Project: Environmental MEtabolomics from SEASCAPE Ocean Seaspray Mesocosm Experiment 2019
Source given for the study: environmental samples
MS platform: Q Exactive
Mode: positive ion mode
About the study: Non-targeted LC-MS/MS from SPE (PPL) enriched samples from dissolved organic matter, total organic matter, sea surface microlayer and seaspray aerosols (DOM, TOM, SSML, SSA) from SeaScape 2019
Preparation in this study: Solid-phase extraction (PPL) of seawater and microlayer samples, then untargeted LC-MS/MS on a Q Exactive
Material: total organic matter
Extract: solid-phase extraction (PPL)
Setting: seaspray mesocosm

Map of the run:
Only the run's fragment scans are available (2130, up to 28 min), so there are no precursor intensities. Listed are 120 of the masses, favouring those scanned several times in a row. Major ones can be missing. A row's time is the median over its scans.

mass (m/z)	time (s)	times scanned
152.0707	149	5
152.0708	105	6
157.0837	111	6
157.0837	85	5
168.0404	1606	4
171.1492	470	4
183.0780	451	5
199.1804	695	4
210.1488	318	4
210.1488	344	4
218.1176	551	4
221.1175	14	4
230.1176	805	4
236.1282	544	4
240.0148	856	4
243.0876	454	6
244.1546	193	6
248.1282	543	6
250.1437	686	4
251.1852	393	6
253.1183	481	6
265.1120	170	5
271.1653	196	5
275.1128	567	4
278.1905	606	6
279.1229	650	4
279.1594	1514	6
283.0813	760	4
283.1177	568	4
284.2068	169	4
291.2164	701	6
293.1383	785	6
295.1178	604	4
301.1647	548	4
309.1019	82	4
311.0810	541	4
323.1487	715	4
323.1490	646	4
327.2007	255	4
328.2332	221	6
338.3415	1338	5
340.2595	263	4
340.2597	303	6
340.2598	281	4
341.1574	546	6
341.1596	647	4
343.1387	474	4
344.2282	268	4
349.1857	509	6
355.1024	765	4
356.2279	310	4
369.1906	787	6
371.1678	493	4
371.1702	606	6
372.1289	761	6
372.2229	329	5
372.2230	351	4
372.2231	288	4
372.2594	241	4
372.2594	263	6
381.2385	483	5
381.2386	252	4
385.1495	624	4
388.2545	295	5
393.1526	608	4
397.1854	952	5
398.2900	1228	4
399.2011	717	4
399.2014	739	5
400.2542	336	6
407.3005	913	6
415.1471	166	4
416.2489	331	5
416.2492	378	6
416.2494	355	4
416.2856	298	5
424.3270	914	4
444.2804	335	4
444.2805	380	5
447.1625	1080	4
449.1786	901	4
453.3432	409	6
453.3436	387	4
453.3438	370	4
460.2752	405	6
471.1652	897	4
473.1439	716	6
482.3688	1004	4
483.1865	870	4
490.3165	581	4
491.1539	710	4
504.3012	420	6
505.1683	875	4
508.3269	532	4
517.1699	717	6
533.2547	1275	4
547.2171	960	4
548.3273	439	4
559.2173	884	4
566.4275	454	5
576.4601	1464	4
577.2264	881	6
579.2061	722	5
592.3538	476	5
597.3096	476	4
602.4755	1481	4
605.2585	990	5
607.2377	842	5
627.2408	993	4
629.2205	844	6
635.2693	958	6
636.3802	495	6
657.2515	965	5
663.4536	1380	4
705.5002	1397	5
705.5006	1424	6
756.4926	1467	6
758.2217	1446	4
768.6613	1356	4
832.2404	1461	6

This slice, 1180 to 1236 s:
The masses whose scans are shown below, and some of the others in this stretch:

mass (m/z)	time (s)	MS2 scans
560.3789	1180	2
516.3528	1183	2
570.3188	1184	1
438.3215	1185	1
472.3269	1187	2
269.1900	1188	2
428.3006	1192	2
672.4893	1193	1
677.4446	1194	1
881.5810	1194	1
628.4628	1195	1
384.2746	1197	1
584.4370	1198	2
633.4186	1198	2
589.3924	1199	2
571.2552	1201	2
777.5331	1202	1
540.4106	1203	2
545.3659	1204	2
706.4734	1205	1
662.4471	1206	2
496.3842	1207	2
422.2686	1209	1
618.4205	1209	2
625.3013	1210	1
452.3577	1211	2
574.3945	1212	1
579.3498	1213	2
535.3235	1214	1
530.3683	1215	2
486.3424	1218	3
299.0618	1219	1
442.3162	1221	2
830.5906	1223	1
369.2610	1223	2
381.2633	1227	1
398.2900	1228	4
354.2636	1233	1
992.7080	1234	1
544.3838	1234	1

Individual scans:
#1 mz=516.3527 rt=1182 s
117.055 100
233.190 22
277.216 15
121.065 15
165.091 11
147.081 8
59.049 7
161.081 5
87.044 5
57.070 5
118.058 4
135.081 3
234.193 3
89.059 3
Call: C27H50NO8+; most likely C27H46O8 as [M+NH4]+. No structure assigned. (p = 0.98). Likely class: Benzene and substituted derivatives.
Possible structures for C27H46O8 [M+NH4]+ (probability):
- COC(=O)COCCOCCOCCOCCOCCOc1ccc(C(C)(C)CC(C)(C)C)cc1 (in silico) (0.23)
- none of these (0.77)
Peak formulas, by exact mass:
- m/z 57.070 C4H9+
- m/z 59.049 C3H7O+
- m/z 87.044 C4H7O2+
- m/z 117.055 C5H9O3+
- m/z 121.065 C8H9O+
- m/z 147.081 C10H11O+
- m/z 161.081 C7H13O4+
- m/z 165.091 C10H13O2+
- m/z 233.190 C16H25O+
- m/z 277.216 C18H29O2+

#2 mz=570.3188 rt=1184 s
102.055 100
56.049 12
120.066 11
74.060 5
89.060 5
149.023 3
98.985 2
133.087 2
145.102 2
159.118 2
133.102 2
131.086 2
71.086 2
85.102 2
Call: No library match. No formula scored well. Fragments with one fitting formula: 120.066 C4H10NO3+, 102.055 C4H8NO2+, 56.049 C3H6N+.

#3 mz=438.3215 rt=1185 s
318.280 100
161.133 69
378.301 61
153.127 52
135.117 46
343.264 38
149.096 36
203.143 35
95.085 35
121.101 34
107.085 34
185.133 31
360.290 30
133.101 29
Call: Ion formula C25H44NO5+; adduct and structure open. (p = 1.00).
Peak formulas, by exact mass:
- m/z 95.085 C7H11+
- m/z 107.085 C8H11+
- m/z 121.101 C9H13+
- m/z 133.101 C10H13+
- m/z 135.117 C10H15+
- m/z 149.096 C10H13O+
- m/z 153.127 C10H17O+
- m/z 161.133 C12H17+
- m/z 185.133 C14H17+
- m/z 203.143 C14H19O+
- m/z 318.280 C21H36NO+ loss of C4H8O4
- m/z 343.264 C23H35O2+
- m/z 360.290 C23H38NO2+ loss of C2H6O3
- m/z 378.301 C23H40NO3+ loss of C2H4O2

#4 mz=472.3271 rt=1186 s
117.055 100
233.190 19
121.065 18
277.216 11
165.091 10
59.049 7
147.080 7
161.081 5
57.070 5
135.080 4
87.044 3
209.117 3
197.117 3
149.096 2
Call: C25H46NO7+; most likely C25H42O7 as [M+NH4]+. No structure assigned. (p = 0.98). Likely class: Benzene and substituted derivatives.
Possible structures for C25H42O7 [M+NH4]+ (probability):
- COC(=O)COCCOCCOCCOCCOc1ccc(C(C)(C)CC(C)(C)C)cc1 (in silico) (0.21)
- CCCCCCCCc1ccc(OCCOCCOCCOCCOCC(=O)OC)cc1 (0.04)
- none of these (0.75)
Peak formulas, by exact mass:
- m/z 57.070 C4H9+
- m/z 59.049 C3H7O+
- m/z 117.055 C5H9O3+
- m/z 121.065 C8H9O+
- m/z 135.080 C9H11O+
- m/z 147.080 C10H11O+
- m/z 161.081 C7H13O4+
- m/z 165.091 C10H13O2+
- m/z 233.190 C16H25O+
- m/z 277.216 C18H29O2+ loss of C7H17NO5

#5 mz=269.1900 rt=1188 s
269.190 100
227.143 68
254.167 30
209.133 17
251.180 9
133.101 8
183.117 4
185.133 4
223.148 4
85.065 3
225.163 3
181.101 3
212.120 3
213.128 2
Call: Ion formula C19H25O+; adduct and structure open. (p = 1.00).
Peak formulas, by exact mass:
- m/z 85.065 C5H9O+ loss of C14H16
- m/z 133.101 C10H13+ loss of C9H12O
- m/z 181.101 C14H13+ loss of C5H12O
- m/z 183.117 C14H15+ loss of C5H10O
- m/z 185.133 C14H17+ loss of C5H8O
- m/z 209.133 C16H17+ loss of C3H8O
- m/z 223.148 C17H19+ loss of C2H6O
- m/z 225.163 C17H21+ loss of C2H4O
- m/z 227.143 C16H19O+ loss of C3H6
- m/z 251.180 C19H23+ loss of H2O
- m/z 254.167 C18H22O+•
- m/z 269.190 precursor

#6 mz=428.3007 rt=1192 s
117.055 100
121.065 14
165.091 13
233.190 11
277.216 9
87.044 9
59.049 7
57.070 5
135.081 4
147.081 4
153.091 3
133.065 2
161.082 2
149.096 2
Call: C23H42NO6+; most likely C23H38O6 as [M+NH4]+. No structure assigned. (p = 0.98). Likely class: Benzene and substituted derivatives.
Possible structures for C23H38O6 [M+NH4]+ (probability):
- COC(=O)COCCOCCOCCOc1ccc(C(C)(C)CC(C)(C)C)cc1 (in silico) (0.20)
- CCCCCCCCc1ccc(OCCOCCOCCOCC(=O)OC)cc1 (0.04)
- none of these (0.76)
Peak formulas, by exact mass:
- m/z 57.070 C4H9+
- m/z 59.049 C3H7O+
- m/z 87.044 C4H7O2+
- m/z 117.055 C5H9O3+
- m/z 121.065 C8H9O+
- m/z 135.081 C9H11O+
- m/z 165.091 C10H13O2+
- m/z 233.190 C16H25O+ loss of C7H17NO5
- m/z 277.216 C18H29O2+ loss of C5H13NO4

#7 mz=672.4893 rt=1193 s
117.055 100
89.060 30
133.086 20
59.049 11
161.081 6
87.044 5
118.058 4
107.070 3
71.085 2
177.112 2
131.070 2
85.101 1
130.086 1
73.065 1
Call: [M+NH4]+ of C33H66O12; a weak lead is CCCCCCCCCCCCOCCOCCOCCOCCOCCOCCOCCOCCOCCOCC(=O)OC or something close to it. (p = 0.69). Likely class: Carboxylic acids and derivatives.
Peak formulas, by exact mass:
- m/z 59.049 C3H7O+
- m/z 87.044 C4H7O2+
- m/z 89.060 C4H9O2+
- m/z 117.055 C5H9O3+
- m/z 133.086 C6H13O3+
- m/z 161.081 C7H13O4+

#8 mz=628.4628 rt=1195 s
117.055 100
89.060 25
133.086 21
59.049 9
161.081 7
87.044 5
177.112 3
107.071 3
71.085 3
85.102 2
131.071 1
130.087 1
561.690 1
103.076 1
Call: [M+NH4]+ of C31H62O11; a weak lead is CCCCCCCCCCCCOCCOCCOCCOCCOCCOCCOCCOCCOCC(=O)OC or something close to it. (p = 0.67). Likely class: Carboxylic acids and derivatives.
Peak formulas, by exact mass:
- m/z 59.049 C3H7O+
- m/z 87.044 C4H7O2+
- m/z 89.060 C4H9O2+
- m/z 117.055 C5H9O3+
- m/z 133.086 C6H13O3+
- m/z 161.081 C7H13O4+

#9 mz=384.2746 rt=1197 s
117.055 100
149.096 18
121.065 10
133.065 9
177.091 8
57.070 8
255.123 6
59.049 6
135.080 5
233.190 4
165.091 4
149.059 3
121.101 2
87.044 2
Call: Ion formula C21H38NO5+; adduct and structure open. (p = 1.00). Likely class: Benzene and substituted derivatives.
Peak formulas, by exact mass:
- m/z 57.070 C4H9+
- m/z 59.049 C3H7O+
- m/z 117.055 C5H9O3+
- m/z 121.065 C8H9O+
- m/z 133.065 C9H9O+
- m/z 135.080 C9H11O+
- m/z 149.096 C10H13O+
- m/z 177.091 C11H13O2+
- m/z 233.190 C16H25O+ loss of C5H13NO4
- m/z 255.123 C13H19O5+ loss of C8H19N

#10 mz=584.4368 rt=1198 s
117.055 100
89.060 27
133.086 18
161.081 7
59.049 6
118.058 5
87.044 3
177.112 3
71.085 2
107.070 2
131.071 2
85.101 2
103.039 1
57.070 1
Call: [M+NH4]+ of C29H58O10; a weak lead is CCCCCCCCCCCCOCCOCCOCCOCCOCCOCCOCCOCC(=O)OC or something close to it. (p = 0.62). Likely class: Carboxylic acids and derivatives.
Peak formulas, by exact mass:
- m/z 59.049 C3H7O+
- m/z 89.060 C4H9O2+
- m/z 117.055 C5H9O3+
- m/z 133.086 C6H13O3+
- m/z 161.081 C7H13O4+

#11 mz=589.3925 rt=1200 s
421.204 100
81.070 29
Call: Comes out with scan 10, and together they fit one molecule, C29H58O10, as [M+NH4]+ there and [M+Na]+ here. [M+Na]+ of C29H58O10; a weak lead is CCCCCCCCCCCCOCCOCCOCCOCCOCCOCCOCCOCC(=O)OC or something close to it. (p = 0.56). Likely class: Carboxylic acids and derivatives. This ion alone may not settle the call.
Peak formulas, by exact mass:
- m/z 81.070 C6H9+
- m/z 421.204 C17H34NaO10+ loss of C12H24

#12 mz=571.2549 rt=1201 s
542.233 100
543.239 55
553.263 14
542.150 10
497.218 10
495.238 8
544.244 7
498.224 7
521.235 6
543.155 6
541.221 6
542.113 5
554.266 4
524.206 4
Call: Ion formula C32H35N4O6+; adduct and structure open. This scan alone may not settle the call.

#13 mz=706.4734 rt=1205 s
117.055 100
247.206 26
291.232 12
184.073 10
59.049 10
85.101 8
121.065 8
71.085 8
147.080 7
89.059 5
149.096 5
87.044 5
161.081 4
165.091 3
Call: Tentatively CCCCCCCCCc1ccc(OCCOCCOCCOCCOCCOCCOCCOCCOCCOCC(=O)OC)cc1 (C36H64O12, [M+NH4]+). (p = 0.63). Likely class: Phenol ethers.
Possible structures for C36H64O12 [M+NH4]+ (probability):
- CCCCCCCCCc1ccc(OCCOCCOCCOCCOCCOCCOCCOCCOCCOCC(=O)OC)cc1 (0.63)
- CCCCCCCCCc1ccc(OCCOCCOCCOCCOCCOCCOCCOCCOCCOCCC(=O)O)cc1 (0.06)
- none of these (0.31)
Peak formulas, by exact mass:
- m/z 59.049 C3H7O+
- m/z 71.085 C5H11+
- m/z 85.101 C6H13+
- m/z 87.044 C4H7O2+
- m/z 89.059 C4H9O2+
- m/z 117.055 C5H9O3+
- m/z 121.065 C8H9O+
- m/z 147.080 C10H11O+
- m/z 149.096 C10H13O+
- m/z 161.081 C7H13O4+
- m/z 247.206 C17H27O+
- m/z 291.232 C19H31O2+

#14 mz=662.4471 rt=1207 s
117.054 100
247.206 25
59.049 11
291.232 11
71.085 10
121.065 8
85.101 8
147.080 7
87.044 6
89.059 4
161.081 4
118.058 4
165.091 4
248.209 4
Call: [M+NH4]+ of C34H60O11; a weak lead is CCCCCCCCCc1ccc(OCCOCCOCCOCCOCCOCCOCCOCCOCC(=O)OC)cc1 or something close to it. (p = 0.53).
Possible structures for C34H60O11 [M+NH4]+ (probability):
- CCCCCCCCCc1ccc(OCCOCCOCCOCCOCCOCCOCCOCCOCC(=O)OC)cc1 (0.40)
- CCCCCCCCCc1ccc(OCCOCCOCCOCCOCCOCCOCCOCCOCCC(=O)O)cc1 (0.05)
- CCC(C)(C)CC(C)(C)c1ccc(OCCOCCOCCOCCOCCOCCOCCOCCOCC(=O)OC)cc1 (in silico) (0.03)
- none of these (0.52)
Peak formulas, by exact mass:
- m/z 59.049 C3H7O+
- m/z 71.085 C5H11+
- m/z 85.101 C6H13+
- m/z 87.044 C4H7O2+
- m/z 89.059 C4H9O2+
- m/z 117.054 C5H9O3+
- m/z 121.065 C8H9O+
- m/z 147.080 C10H11O+
- m/z 161.081 C7H13O4+
- m/z 165.091 C10H13O2+
- m/z 247.206 C17H27O+
- m/z 291.232 C19H31O2+

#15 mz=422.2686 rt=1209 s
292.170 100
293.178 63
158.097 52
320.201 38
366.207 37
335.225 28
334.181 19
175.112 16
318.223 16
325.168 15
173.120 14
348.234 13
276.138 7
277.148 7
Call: C27H36NO3+; most likely C27H35NO3 as [M+H]+. No structure assigned. (p = 0.70).
Peak formulas, by exact mass:
- m/z 158.097 C11H12N+
- m/z 173.120 C12H15N+•
- m/z 175.112 C12H15O+
- m/z 276.138 C19H18NO+ loss of C8H18O2
- m/z 292.170 C20H22NO+ loss of C7H14O2
- m/z 293.178 C20H23NO+•
- m/z 320.201 C22H26NO+ loss of C5H10O2
- m/z 325.168 C20H23NO3+•
- m/z 334.181 C22H24NO2+ loss of C5H12O
- m/z 335.225 C23H29NO+•
- m/z 366.207 C23H28NO3+ loss of C4H8

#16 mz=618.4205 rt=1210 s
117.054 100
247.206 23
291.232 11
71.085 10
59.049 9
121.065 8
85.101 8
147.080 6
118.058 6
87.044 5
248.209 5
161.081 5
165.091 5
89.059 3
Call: [M+NH4]+ of C32H56O10; a weak lead is CCCCCCCCCc1ccc(OCCOCCOCCOCCOCCOCCOCCOCC(=O)OC)cc1 or something close to it. (p = 0.53). Likely class: Phenol ethers.
Possible structures for C32H56O10 [M+NH4]+ (probability):
- CCCCCCCCCc1ccc(OCCOCCOCCOCCOCCOCCOCCOCC(=O)OC)cc1 (0.35)
- CCCCCCCCCc1ccc(OCCOCCOCCOCCOCCOCCOCCOCCC(=O)O)cc1 (0.07)
- none of these (0.58)
Peak formulas, by exact mass:
- m/z 59.049 C3H7O+
- m/z 71.085 C5H11+
- m/z 85.101 C6H13+
- m/z 87.044 C4H7O2+
- m/z 117.054 C5H9O3+
- m/z 121.065 C8H9O+
- m/z 147.080 C10H11O+
- m/z 161.081 C7H13O4+
- m/z 165.091 C10H13O2+
- m/z 247.206 C17H27O+
- m/z 291.232 C19H31O2+

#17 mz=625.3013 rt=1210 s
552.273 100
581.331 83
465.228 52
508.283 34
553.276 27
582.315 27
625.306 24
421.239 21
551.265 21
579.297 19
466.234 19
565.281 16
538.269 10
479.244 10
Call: C36H41N4O6+; most likely C36H40N4O6 as [M+H]+. No structure assigned. (p = 0.79). Likely class: Tetrapyrroles and derivatives.
Possible structures for C36H40N4O6 [M+H]+ (probability):
- C=CC1=C(C)C2=NC1=CC1=NC(=CC3=C(C)C(=C(O)O)C(=N3)C(CC(=O)OCC)=C3NC(=C2)C(C)C3CCC(=O)O)C(CC)=C1C (0.08)
- CCC1=C(C)C2=CC3=C(C=CO)C(C)(O)C(=CC4=NC(=CC5=NC(=CC1=N2)C(C)=C5CCC(=O)OC)C(CCC(=O)OC)=C4C)N3 (0.06)
- none of these (0.86)
Peak formulas, by exact mass:
- m/z 421.239 C28H29N4+
- m/z 479.244 C30H31N4O2+ loss of C6H10O4
- m/z 538.269 C33H36N3O4+ loss of C3H5NO2
- m/z 551.265 C33H35N4O4+ loss of C3H6O2
- m/z 565.281 C34H37N4O4+ loss of C2H4O2
- m/z 579.297 C35H39N4O4+ loss of CH2O2
- m/z 625.306 precursor

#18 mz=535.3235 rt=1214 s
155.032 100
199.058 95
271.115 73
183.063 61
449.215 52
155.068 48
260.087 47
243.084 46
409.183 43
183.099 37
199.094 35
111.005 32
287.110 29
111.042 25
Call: C28H48NaO8+; most likely C28H48O8 as [M+Na]+. No structure assigned. (p = 0.93). Likely class: Benzene and substituted derivatives.
Peak formulas, by exact mass:
- m/z 111.005 C3H4NaO3+
- m/z 111.042 C4H8NaO2+
- m/z 155.032 C5H8NaO4+
- m/z 155.068 C6H12NaO3+
- m/z 183.063 C7H12NaO4+
- m/z 183.099 C8H16NaO3+
- m/z 199.058 C7H12NaO5+
- m/z 199.094 C8H16NaO4+
- m/z 243.084 C9H16NaO6+
- m/z 271.115 C11H20NaO6+
- m/z 287.110 C11H20NaO7+
- m/z 409.183 C19H30NaO8+ loss of C9H18
- m/z 449.215 C22H34NaO8+ loss of C6H14

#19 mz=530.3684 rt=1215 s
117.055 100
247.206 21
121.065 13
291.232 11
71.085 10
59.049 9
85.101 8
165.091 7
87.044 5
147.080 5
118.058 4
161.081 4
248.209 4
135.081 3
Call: Elutes with scan 18, and the two masses fit one molecule, C28H48O8, as [M+Na]+ there and [M+NH4]+ here. [M+NH4]+ of C28H48O8; a weak lead is CCCCCCCCCc1ccc(OCCOCCOCCOCCOCCOCC(=O)OC)cc1 or something close to it. (p = 0.51).
Possible structures for C28H48O8 [M+NH4]+ (probability):
- CCCCCCCCCc1ccc(OCCOCCOCCOCCOCCOCC(=O)OC)cc1 (0.27)
- CCCCCCC(C)(C)c1ccc(OCCOCCOCCOCCOCCOCC(=O)OC)cc1 (in silico) (0.09)
- none of these (0.64)
Peak formulas, by exact mass:
- m/z 59.049 C3H7O+
- m/z 71.085 C5H11+
- m/z 85.101 C6H13+
- m/z 87.044 C4H7O2+
- m/z 117.055 C5H9O3+
- m/z 121.065 C8H9O+
- m/z 147.080 C10H11O+
- m/z 161.081 C7H13O4+
- m/z 165.091 C10H13O2+
- m/z 247.206 C17H27O+
- m/z 291.232 C19H31O2+

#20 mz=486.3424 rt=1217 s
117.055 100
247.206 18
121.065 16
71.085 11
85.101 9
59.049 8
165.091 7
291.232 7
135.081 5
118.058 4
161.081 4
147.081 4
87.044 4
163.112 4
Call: [M+NH4]+ of C26H44O7; a weak lead is CCCCCCCCCc1ccc(OCCOCCOCCOCCOCC(=O)OC)cc1 or something close to it. (p = 0.52).
Possible structures for C26H44O7 [M+NH4]+ (probability):
- CCCCCCCCCc1ccc(OCCOCCOCCOCCOCC(=O)OC)cc1 (0.27)
- none of these (0.73)
Peak formulas, by exact mass:
- m/z 59.049 C3H7O+
- m/z 71.085 C5H11+
- m/z 85.101 C6H13+
- m/z 117.055 C5H9O3+
- m/z 121.065 C8H9O+
- m/z 135.081 C9H11O+
- m/z 161.081 C7H13O4+
- m/z 165.091 C10H13O2+
- m/z 247.206 C17H27O+
- m/z 291.232 C19H31O2+ loss of C7H17NO5

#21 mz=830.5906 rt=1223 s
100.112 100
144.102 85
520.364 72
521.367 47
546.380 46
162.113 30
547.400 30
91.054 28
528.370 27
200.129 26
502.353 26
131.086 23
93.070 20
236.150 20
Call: DGTS 42:11, C52H79NO7, [M+H]+; DGTS or DGTA betaine lipid by its class-specific fragments. Only the total of carbons and double bonds is known.
Peak formulas, by exact mass:
- m/z 91.054 C7H7+
- m/z 93.070 C7H9+
- m/z 100.112 C6H14N+
- m/z 131.086 C10H11+
- m/z 144.102 C7H14NO2+
- m/z 162.113 C7H16NO3+
- m/z 200.129 C10H18NO3+
- m/z 236.150 C10H22NO5+
- m/z 502.353 C30H48NO5+
- m/z 520.364 C30H50NO6+
- m/z 521.367 C37H47NO+•
- m/z 546.380 C32H52NO6+
- m/z 547.400 C33H55O6+

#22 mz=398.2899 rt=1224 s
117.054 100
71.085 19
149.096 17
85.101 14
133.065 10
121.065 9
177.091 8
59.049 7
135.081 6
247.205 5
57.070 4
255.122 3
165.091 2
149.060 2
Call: C22H40NO5+; most likely C22H36O5 as [M+NH4]+. No structure assigned. (p = 0.97). Likely class: Phenol ethers.
Peak formulas, by exact mass:
- m/z 59.049 C3H7O+
- m/z 71.085 C5H11+
- m/z 85.101 C6H13+
- m/z 117.054 C5H9O3+
- m/z 121.065 C8H9O+
- m/z 133.065 C9H9O+
- m/z 135.081 C9H11O+
- m/z 149.096 C10H13O+
- m/z 177.091 C11H13O2+
- m/z 247.205 C17H27O+ loss of C5H13NO4

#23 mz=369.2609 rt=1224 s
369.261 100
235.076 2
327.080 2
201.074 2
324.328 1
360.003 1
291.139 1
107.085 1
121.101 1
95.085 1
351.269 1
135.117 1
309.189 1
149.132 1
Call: Ion formula C19H38NaO5+; adduct and structure open. This ion alone may not settle the call.

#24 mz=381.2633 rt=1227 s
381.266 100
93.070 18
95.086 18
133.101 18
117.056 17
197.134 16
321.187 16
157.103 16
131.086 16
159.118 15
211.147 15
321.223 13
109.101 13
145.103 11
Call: Ion formula probably C22H37O5+.

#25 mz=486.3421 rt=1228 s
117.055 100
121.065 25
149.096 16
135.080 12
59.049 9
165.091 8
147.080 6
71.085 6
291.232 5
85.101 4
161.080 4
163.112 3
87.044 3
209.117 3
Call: [M+NH4]+ of C26H44O7; a weak lead is CCCCCCCCCc1ccc(OCCOCCOCCOCCOCC(=O)OC)cc1 or something close to it. (p = 0.52).
Possible structures for C26H44O7 [M+NH4]+ (probability):
- CCCCCCCCCc1ccc(OCCOCCOCCOCCOCC(=O)OC)cc1 (0.27)
- none of these (0.73)
Peak formulas, by exact mass:
- m/z 59.049 C3H7O+
- m/z 71.085 C5H11+
- m/z 117.055 C5H9O3+
- m/z 121.065 C8H9O+
- m/z 135.080 C9H11O+
- m/z 147.080 C10H11O+
- m/z 149.096 C10H13O+
- m/z 165.091 C10H13O2+
- m/z 291.232 C19H31O2+ loss of C7H17NO5

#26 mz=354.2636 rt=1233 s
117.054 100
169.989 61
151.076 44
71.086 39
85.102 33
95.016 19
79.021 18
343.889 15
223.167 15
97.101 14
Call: Ion formula C20H36NO4+; adduct and structure open. (p = 0.99).
Peak formulas, by exact mass:
- m/z 71.086 C5H11+
- m/z 85.102 C6H13+
- m/z 97.101 C7H13+
- m/z 117.054 C5H9O3+
- m/z 151.076 C9H11O2+

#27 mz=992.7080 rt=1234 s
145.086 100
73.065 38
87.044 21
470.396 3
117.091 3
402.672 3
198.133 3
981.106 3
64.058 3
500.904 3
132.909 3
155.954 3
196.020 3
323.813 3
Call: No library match. No formula scored well. Fragments with one fitting formula: 145.086 C7H13O3+, 87.044 C4H7O2+, 73.065 C4H9O+.

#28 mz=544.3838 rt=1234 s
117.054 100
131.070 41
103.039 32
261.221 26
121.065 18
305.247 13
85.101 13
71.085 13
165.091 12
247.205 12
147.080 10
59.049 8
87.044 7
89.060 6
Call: C29H54NO8+; most likely C29H50O8 as [M+NH4]+. No structure assigned. (p = 0.91).
Peak formulas, by exact mass:
- m/z 59.049 C3H7O+
- m/z 71.085 C5H11+
- m/z 85.101 C6H13+
- m/z 87.044 C4H7O2+
- m/z 103.039 C4H7O3+
- m/z 117.054 C5H9O3+
- m/z 121.065 C8H9O+
- m/z 131.070 C6H11O3+
- m/z 147.080 C10H11O+
- m/z 165.091 C10H13O2+
- m/z 247.205 C17H27O+
- m/z 261.221 C18H29O+
- m/z 305.247 C20H33O2+

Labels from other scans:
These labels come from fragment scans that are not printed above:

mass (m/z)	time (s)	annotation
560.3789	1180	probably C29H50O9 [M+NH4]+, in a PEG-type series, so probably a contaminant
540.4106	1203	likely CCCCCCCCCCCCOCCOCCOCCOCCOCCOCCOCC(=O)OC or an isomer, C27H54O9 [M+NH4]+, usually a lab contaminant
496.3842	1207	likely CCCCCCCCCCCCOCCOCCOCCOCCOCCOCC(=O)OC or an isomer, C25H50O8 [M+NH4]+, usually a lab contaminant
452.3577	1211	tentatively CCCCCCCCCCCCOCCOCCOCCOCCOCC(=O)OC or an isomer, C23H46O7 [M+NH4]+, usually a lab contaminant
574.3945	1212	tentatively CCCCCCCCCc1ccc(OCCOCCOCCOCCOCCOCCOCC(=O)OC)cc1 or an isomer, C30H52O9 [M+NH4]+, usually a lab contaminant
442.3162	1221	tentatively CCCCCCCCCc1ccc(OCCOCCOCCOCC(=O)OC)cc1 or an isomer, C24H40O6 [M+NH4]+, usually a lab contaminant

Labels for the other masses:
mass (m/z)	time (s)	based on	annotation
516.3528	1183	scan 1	probably C27H46O8 [M+NH4]+, in a PEG-type series, so probably a contaminant
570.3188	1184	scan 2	not assigned
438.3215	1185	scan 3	C25H44NO5+
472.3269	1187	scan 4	probably C25H42O7 [M+NH4]+, in a PEG-type series, so probably a contaminant
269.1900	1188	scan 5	C19H25O+
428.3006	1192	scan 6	probably C23H38O6 [M+NH4]+, in a PEG-type series, so probably a contaminant
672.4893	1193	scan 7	tentatively CCCCCCCCCCCCOCCOCCOCCOCCOCCOCCOCCOCCOCCOCC(=O)OC or an isomer, C33H66O12 [M+NH4]+, usually a lab contaminant
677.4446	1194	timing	probably [M+Na]+ of the molecule that gives 672.4893 (C33H66O12), usually a lab contaminant
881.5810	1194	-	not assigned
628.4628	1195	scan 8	tentatively CCCCCCCCCCCCOCCOCCOCCOCCOCCOCCOCCOCCOCC(=O)OC or an isomer, C31H62O11 [M+NH4]+, usually a lab contaminant
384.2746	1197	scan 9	C21H38NO5+, in a PEG-type series, so probably a contaminant
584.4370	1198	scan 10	tentatively CCCCCCCCCCCCOCCOCCOCCOCCOCCOCCOCCOCC(=O)OC or an isomer, C29H58O10 [M+NH4]+, usually a lab contaminant
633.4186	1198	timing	probably [M+Na]+ of the molecule that gives 628.4628 (C31H62O11), usually a lab contaminant
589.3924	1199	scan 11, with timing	probably [M+Na]+ of the molecule that gives 584.4370 (tentatively CCCCCCCCCCCCOCCOCCOCCOCCOCCOCCOCCOCC(=O)OC or an isomer), usually a lab contaminant
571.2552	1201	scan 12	probably C32H35N4O6+
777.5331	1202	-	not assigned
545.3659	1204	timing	probably [M+Na]+ of the molecule that gives 540.4106 (likely CCCCCCCCCCCCOCCOCCOCCOCCOCCOCCOCC(=O)OC or an isomer), usually a lab contaminant
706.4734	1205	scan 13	tentatively CCCCCCCCCc1ccc(OCCOCCOCCOCCOCCOCCOCCOCCOCCOCC(=O)OC)cc1, C36H64O12 [M+NH4]+, usually a lab contaminant
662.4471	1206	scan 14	tentatively CCCCCCCCCc1ccc(OCCOCCOCCOCCOCCOCCOCCOCCOCC(=O)OC)cc1 or an isomer, C34H60O11 [M+NH4]+, usually a lab contaminant
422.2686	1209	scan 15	probably C27H35NO3 [M+H]+
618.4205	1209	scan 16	tentatively CCCCCCCCCc1ccc(OCCOCCOCCOCCOCCOCCOCCOCC(=O)OC)cc1 or an isomer, C32H56O10 [M+NH4]+, usually a lab contaminant
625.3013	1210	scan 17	probably C36H40N4O6 [M+H]+
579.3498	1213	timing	probably [M+Na]+ of the molecule that gives 574.3945 (C30H52O9), usually a lab contaminant
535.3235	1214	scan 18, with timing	probably [M+Na]+ of the molecule that gives 530.3683 (tentatively CCCCCCCCCc1ccc(OCCOCCOCCOCCOCCOCC(=O)OC)cc1 or an isomer), usually a lab contaminant
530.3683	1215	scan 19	tentatively CCCCCCCCCc1ccc(OCCOCCOCCOCCOCCOCC(=O)OC)cc1 or an isomer, C28H48O8 [M+NH4]+, usually a lab contaminant
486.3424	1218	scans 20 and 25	tentatively CCCCCCCCCc1ccc(OCCOCCOCCOCCOCC(=O)OC)cc1 or an isomer, C26H44O7 [M+NH4]+, usually a lab contaminant
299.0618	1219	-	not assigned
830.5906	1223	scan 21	DGTS 42:11, C52H79NO7 [M+H]+
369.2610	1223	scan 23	probably C19H38NaO5+
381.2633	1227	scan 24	tentatively C22H37O5+
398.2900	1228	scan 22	probably C22H36O5 [M+NH4]+, in a PEG-type series, so probably a contaminant
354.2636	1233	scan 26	C20H36NO4+, in a PEG-type series, so probably a contaminant
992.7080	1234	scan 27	not assigned
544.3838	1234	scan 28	probably C29H50O8 [M+NH4]+

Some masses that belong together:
- At 1193 s, 2 masses probably come from one molecule, tentatively CCCCCCCCCCCCOCCOCCOCCOCCOCCOCCOCCOCCOCCOCC(=O)OC or an isomer (C33H66O12), usually a lab contaminant: 672.4893 [M+NH4]+ and 677.4446 [M+Na]+.
- At 1195 s, 2 masses probably come from one molecule, tentatively CCCCCCCCCCCCOCCOCCOCCOCCOCCOCCOCCOCCOCC(=O)OC or an isomer (C31H62O11), usually a lab contaminant: 628.4628 [M+NH4]+ and 633.4186 [M+Na]+.
- At 1198 s, 2 masses probably come from one molecule, tentatively CCCCCCCCCCCCOCCOCCOCCOCCOCCOCCOCCOCC(=O)OC or an isomer (C29H58O10), usually a lab contaminant: 584.4370 [M+NH4]+ and 589.3924 [M+Na]+.
- At 1203 s, 2 masses probably come from one molecule, likely CCCCCCCCCCCCOCCOCCOCCOCCOCCOCCOCC(=O)OC or an isomer (C27H54O9), usually a lab contaminant: 540.4106 [M+NH4]+ and 545.3659 [M+Na]+.
- At 1212 s, 2 masses probably come from one molecule, tentatively CCCCCCCCCc1ccc(OCCOCCOCCOCCOCCOCCOCC(=O)OC)cc1 or an isomer (C30H52O9), usually a lab contaminant: 574.3945 [M+NH4]+ and 579.3498 [M+Na]+.
- At 1215 s, 2 masses probably come from one molecule, tentatively CCCCCCCCCc1ccc(OCCOCCOCCOCCOCCOCC(=O)OC)cc1 or an isomer (C28H48O8), usually a lab contaminant: 530.3683 [M+NH4]+ and 535.3235 [M+Na]+.